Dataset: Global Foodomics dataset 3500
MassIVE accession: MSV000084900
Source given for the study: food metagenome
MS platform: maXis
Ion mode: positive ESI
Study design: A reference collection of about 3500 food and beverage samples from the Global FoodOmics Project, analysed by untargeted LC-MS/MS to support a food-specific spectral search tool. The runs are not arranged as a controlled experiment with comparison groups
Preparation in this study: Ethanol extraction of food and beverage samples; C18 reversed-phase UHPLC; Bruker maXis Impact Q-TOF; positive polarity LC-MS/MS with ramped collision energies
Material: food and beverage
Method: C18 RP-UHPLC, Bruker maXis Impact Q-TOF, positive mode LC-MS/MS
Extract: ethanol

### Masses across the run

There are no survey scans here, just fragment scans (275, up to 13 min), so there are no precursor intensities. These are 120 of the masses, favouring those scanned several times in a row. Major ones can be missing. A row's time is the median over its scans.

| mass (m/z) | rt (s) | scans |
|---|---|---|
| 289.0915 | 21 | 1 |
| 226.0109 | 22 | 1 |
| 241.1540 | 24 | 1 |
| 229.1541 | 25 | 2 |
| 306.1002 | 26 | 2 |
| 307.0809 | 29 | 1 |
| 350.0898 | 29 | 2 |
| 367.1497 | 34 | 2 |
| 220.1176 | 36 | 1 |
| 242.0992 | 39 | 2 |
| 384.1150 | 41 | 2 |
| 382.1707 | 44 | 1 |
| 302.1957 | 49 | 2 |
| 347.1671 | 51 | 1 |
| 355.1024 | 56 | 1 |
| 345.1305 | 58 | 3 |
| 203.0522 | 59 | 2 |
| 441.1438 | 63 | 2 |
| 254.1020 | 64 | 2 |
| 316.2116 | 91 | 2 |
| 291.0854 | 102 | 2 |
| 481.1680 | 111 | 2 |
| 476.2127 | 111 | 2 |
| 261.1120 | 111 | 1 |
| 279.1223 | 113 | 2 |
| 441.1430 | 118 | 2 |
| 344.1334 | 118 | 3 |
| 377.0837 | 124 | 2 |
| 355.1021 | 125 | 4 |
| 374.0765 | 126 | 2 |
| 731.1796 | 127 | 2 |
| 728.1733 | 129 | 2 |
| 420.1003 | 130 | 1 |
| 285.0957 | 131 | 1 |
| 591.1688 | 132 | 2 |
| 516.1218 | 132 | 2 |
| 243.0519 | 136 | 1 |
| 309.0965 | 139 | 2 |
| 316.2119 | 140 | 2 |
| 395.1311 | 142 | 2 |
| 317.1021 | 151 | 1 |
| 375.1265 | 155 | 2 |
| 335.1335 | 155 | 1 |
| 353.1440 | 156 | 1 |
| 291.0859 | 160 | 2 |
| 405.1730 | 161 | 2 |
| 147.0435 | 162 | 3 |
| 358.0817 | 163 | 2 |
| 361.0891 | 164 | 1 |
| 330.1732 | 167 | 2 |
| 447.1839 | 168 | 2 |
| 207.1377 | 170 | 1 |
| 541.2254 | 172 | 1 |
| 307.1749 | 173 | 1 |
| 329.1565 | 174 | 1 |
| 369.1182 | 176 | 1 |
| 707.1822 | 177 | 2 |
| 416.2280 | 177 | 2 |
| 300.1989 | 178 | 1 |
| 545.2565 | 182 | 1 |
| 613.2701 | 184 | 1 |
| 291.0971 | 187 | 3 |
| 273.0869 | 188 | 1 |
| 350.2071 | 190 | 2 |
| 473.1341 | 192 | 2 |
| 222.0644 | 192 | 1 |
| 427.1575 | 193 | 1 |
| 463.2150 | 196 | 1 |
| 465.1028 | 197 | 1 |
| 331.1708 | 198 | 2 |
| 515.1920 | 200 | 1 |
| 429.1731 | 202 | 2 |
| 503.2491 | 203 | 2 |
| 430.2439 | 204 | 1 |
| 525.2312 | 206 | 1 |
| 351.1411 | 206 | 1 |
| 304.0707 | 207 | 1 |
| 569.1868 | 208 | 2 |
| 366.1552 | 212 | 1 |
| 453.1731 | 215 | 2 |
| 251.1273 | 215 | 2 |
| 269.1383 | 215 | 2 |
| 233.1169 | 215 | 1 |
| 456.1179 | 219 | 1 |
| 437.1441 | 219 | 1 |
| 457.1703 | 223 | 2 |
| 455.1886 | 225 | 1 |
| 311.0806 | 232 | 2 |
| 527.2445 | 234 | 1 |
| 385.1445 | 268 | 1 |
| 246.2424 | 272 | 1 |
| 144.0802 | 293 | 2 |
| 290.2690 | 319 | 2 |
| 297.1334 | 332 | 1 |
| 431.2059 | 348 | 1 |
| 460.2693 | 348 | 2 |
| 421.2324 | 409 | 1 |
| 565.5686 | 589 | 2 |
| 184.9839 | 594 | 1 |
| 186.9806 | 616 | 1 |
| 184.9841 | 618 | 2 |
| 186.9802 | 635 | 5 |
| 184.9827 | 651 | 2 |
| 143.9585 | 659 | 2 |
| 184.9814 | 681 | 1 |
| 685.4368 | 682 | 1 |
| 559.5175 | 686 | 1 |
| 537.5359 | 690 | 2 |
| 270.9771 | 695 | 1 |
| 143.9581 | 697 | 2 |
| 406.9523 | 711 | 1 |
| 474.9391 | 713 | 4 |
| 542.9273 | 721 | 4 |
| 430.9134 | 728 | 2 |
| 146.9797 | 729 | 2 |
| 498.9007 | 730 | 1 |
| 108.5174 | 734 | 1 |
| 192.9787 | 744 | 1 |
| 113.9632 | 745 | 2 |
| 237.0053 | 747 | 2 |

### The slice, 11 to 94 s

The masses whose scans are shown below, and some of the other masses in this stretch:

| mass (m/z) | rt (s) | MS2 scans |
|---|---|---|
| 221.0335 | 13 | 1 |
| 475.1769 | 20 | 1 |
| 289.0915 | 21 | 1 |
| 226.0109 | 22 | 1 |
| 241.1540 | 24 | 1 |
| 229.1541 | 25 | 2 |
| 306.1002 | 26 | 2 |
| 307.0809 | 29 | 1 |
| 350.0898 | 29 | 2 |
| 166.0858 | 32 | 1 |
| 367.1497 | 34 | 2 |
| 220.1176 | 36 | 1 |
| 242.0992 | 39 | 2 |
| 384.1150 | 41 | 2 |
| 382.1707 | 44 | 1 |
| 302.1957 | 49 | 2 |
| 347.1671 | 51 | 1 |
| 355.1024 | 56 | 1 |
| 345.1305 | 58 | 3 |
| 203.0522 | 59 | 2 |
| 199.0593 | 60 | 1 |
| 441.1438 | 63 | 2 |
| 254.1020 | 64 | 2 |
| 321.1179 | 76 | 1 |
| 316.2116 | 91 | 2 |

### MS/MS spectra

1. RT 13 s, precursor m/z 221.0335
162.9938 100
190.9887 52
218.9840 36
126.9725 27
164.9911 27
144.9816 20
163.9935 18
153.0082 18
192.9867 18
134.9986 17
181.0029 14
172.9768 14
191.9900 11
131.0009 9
Likely calcium adduct ion: CaC7H12NO3Na+.

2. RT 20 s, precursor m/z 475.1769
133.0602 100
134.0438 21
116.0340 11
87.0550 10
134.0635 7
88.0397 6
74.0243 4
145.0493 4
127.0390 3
Small ions: 116.0340 C4H6NO3+, 88.0397 C3H6NO2+, 87.0550 C3H7N2O+.

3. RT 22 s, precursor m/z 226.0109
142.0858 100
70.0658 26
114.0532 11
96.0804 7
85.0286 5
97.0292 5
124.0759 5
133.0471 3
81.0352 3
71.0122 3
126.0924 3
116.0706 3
Small ions: 85.0286 C4H5O2+.

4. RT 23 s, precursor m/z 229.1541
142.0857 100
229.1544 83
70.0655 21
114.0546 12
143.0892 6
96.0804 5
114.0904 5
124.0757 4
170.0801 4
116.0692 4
[M]+ of C11H21N2O3; best candidate, uncertain: Tmap, CC(C(=O)N1CCCC1C(=O)[O-])[N+](C)(C)C.
Assigned peaks: 70.0655 C4H8N+; 96.0804 C6H10N+; 114.0546 C5H8NO2+; 114.0904 C6H12NO+; 142.0857 C7H12NO2+ (C4H9NO lost); 229.1544 C11H21N2O3+ precursor
Structure candidates, most likely first: Tmap, CC(C(=O)N1CCCC1C(=O)[O-])[N+](C)(C)C as [M]+ (68%); C[N+](C)(C)CCC(=O)N1CCCC1C(=O)O as [M]+ (in silico) (3%); none of these (29%)

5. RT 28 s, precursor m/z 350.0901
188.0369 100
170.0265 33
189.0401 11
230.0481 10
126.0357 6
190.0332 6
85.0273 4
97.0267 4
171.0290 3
Ion C13H20NO8S+, likely [M+H]+ of C13H19NO8S; structure open.
Assigned peaks: 85.0273 C4H5O2+; 170.0265 C7H8NO2S+; 188.0369 C7H10NO3S+; 190.0332 C6H8NO6+; 230.0481 C9H12NO4S+

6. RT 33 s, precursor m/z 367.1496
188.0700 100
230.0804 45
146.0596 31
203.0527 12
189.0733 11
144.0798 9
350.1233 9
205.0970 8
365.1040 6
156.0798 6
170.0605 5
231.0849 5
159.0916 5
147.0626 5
Ion C17H23N2O7+, likely [M+H]+ of C17H22N2O7; structure open.
Assigned peaks: 144.0798 C10H10N+; 146.0596 C9H8NO+; 156.0798 C11H10N+; 159.0916 C10H11N2+; 188.0700 C11H10NO2+; 205.0970 C11H13N2O2+; 230.0804 C13H12NO3+; 350.1233 C17H20NO7+ (NH3 lost)
Structure candidates for C17H22N2O7 [M+H]+, most likely first: Tryptophan 2-C-mannoside, NC(Cc1c(C2OC(CO)C(O)C(O)C2O)[nH]c2ccccc12)C(=O)O (29%); 1-beta-D-Glucopyranosyl-L-tryptophan, NC(Cc1cn(C2OC(CO)C(O)C(O)C2O)c2ccccc12)C(=O)O (9%); NC(Cc1c[nH]c2ccccc12)C(=O)OC1C(O)OC(CO)C(O)C1O (4%); none of these (58%)

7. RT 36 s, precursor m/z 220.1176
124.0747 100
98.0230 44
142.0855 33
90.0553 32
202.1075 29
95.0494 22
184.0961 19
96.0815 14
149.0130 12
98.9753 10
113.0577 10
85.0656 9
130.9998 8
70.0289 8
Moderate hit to pantothenic acid, CC(C)(CO)C(O)C(=O)NCCC(=O)O; C9H17NO5 as [M+H]+. The formula is firmer than the structure. Compound class: Organic oxygen compounds > Organooxygen compounds.
Assigned peaks: 70.0289 C3H4NO+; 90.0553 C3H8NO2+; 95.0494 C6H7O+; 98.0230 C4H4NO2+; 124.0747 C7H10NO+; 142.0855 C7H12NO2+ (C2H6O3 lost); 184.0961 C9H14NO3+ (2 H2O lost); 202.1075 C9H16NO4+ (H2O lost)

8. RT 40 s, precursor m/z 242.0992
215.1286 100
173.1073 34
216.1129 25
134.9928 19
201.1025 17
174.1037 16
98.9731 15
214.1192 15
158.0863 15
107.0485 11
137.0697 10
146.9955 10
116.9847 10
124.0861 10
Elutes with scan 7, and the two masses fit one molecule, C9H17NO5, as [M+H]+ there and [M+Na]+ here. The ion is then C9H17NNaO5+.

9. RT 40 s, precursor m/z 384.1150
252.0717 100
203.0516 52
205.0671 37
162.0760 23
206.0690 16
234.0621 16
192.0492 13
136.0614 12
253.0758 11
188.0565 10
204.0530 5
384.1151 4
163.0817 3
[M+H]+ of C14H17N5O8, probably S-N6-succinyladenosine, O=C(O)CC(Nc1ncnc2c1ncn2C1OC(CO)C(O)C1O)C(=O)O.
Assigned peaks: 136.0614 C5H6N5+ protonated adenine; 188.0565 C8H6N5O+; 192.0492 C6H10NO6+; 234.0621 C9H8N5O3+; 252.0717 C9H10N5O4+ (piece *n1cnc2c(NC(CC(=O)O)C(=O)O)ncnc21); 384.1151 C14H18N5O8+ precursor
Structure candidates for C14H17N5O8 [M+H]+, most likely first: S-N6-succinyladenosine, O=C(O)CC(Nc1ncnc2c1ncn2C1OC(CO)C(O)C1O)C(=O)O (73%); none of these (27%)

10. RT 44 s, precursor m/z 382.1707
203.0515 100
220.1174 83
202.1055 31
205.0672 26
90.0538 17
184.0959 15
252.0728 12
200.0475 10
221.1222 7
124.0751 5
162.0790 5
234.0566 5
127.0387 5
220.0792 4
The ion is C15H28NO10+.

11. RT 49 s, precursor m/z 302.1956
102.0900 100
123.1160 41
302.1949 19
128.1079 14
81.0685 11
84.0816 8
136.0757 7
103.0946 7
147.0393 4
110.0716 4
Ion formula probably C15H28NO5+. This scan alone may not settle the call.
Assigned peaks: 102.0900 C5H12NO+; 123.1160 C9H15+; 136.0757 C8H10NO+; 302.1949 C15H28NO5+ precursor
Structure candidates for C15H27NO5 [M+H]+, most likely first: CC1(C)CC(OC(=O)CCC(=O)O)CC(C)(C)N1CCO (11%); CCON1C(C)(C)CC(OC(=O)CCC(=O)O)CC1(C)C (3%); none of these (86%)

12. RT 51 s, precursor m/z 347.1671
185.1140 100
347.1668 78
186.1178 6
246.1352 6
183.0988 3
Ion C14H28NaO8+, likely [M+Na]+ of C14H28O8; structure open.
Assigned peaks: 185.1140 C8H18NaO3+; 347.1668 C14H28NaO8+ precursor
Structure candidates for C14H28O8 [M+Na]+, most likely first: CCCCOCCOCCOC1OC(CO)C(O)C(O)C1O (14%); none of these (86%)

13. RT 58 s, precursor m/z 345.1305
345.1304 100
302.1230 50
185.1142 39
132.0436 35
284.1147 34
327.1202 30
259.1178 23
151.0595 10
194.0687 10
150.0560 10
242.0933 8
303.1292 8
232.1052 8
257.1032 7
Neutral losses: H2O to 327.1202, HNCO to 302.1230.

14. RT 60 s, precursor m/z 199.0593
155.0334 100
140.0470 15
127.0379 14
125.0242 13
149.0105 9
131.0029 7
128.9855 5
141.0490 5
Ranked ion formulas (unconfirmed): C9H11O5+ 0.40.

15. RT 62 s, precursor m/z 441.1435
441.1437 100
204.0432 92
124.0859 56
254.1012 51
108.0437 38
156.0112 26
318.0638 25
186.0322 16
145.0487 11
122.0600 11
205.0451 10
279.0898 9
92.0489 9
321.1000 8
[M+H]+ of C18H24N4O7S, probably Cc1cc(C)nc(NS(=O)(=O)c2ccc(NC3OC(CO)C(O)C(O)C3O)cc2)n1. Class: Benzene and substituted derivatives.
Assigned peaks: 92.0489 C6H6N+; 108.0437 C6H6NO+; 122.0600 C7H8NO+; 124.0859 C6H10N3+ (piece *Nc1nc(C)cc(C)n1); 145.0487 C6H9O4+; 156.0112 C6H6NO2S+; 254.1012 C12H16NO5+ (piece *c1ccc(NC2OC(CO)C(O)C(O)C2O)cc1); 279.0898 C12H15N4O2S+ (piece *Nc1ccc(S(=O)(=O)Nc2nc(C)cc(C)n2)cc1); 318.0638 C12H16NO7S+ (piece *S(=O)(=O)c1ccc(NC2OC(CO)C(O)C(O)C2O)cc1); 441.1437 C18H25N4O7S+ precursor
Structure candidates for C18H24N4O7S [M+H]+, most likely first: Cc1cc(C)nc(NS(=O)(=O)c2ccc(NC3OC(CO)C(O)C(O)C3O)cc2)n1 (77%); none of these (23%)

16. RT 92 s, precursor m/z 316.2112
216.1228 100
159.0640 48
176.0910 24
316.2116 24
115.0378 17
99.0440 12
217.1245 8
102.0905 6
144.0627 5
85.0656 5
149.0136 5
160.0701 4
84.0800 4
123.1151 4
[M+H]+ of C16H29NO5; best candidate, uncertain: COC(=O)CCC(=O)OCCN1C(C)(C)CC(O)CC1(C)C.
Assigned peaks: 84.0800 C5H10N+; 99.0440 C5H7O2+; 102.0905 C5H12NO+; 115.0378 C5H7O3+; 159.0640 C7H11O4+; 176.0910 C7H14NO4+; 216.1228 C10H18NO4+; 316.2116 C16H30NO5+ precursor
Structure candidates for C16H29NO5 [M+H]+, most likely first: COC(=O)CCC(=O)OCCN1C(C)(C)CC(O)CC1(C)C (64%); C=C(CC(=O)OC)OOCCN1C(C)(C)CC(O)CC1(C)C (6%); COC(=O)CCC(=O)OCCN1C(C)(C)CCC(O)C1(C)C (3%); none of these (27%)

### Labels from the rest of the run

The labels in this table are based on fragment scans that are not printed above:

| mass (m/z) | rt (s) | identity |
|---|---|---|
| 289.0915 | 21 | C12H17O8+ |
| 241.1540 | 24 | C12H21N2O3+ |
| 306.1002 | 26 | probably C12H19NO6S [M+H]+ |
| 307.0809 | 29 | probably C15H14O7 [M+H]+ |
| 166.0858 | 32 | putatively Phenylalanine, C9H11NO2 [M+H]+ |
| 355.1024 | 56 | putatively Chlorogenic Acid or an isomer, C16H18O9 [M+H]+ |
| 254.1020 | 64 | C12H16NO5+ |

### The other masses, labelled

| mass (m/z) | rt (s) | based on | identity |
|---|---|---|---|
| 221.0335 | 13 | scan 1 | probably a calcium adduct ion |
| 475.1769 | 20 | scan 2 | unknown |
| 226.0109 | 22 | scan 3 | unknown |
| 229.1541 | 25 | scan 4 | tentatively Tmap, C11H21N2O3 [M]+ |
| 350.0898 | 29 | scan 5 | probably C13H19NO8S [M+H]+ |
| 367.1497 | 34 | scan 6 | probably C17H22N2O7 [M+H]+ |
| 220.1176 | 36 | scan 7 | tentatively pantothenic acid or an isomer, C9H17NO5 [M+H]+ |
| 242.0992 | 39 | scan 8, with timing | probably [M+Na]+ of the molecule that gives 220.1176 (tentatively pantothenic acid or an isomer) |
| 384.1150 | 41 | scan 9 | likely S-N6-succinyladenosine, C14H17N5O8 [M+H]+ |
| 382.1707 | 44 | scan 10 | probably C15H28NO10+ |
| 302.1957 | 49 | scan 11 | tentatively C15H28NO5+ |
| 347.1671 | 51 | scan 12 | probably C14H28O8 [M+Na]+ |
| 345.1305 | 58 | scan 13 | unknown |
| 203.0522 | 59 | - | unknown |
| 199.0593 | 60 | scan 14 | unknown |
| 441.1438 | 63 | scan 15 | likely Cc1cc(C)nc(NS(=O)(=O)c2ccc(NC3OC(CO)C(O)C(O)C3O)cc2)n1, C18H24N4O7S [M+H]+ |
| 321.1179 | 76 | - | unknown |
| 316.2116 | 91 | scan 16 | tentatively COC(=O)CCC(=O)OCCN1C(C)(C)CC(O)CC1(C)C, C16H29NO5 [M+H]+, usually a lab contaminant |

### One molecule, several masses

- At 36 s, 2 masses probably come from one molecule, tentatively pantothenic acid or an isomer (C9H17NO5): 220.1176 [M+H]+ and 242.0992 [M+Na]+.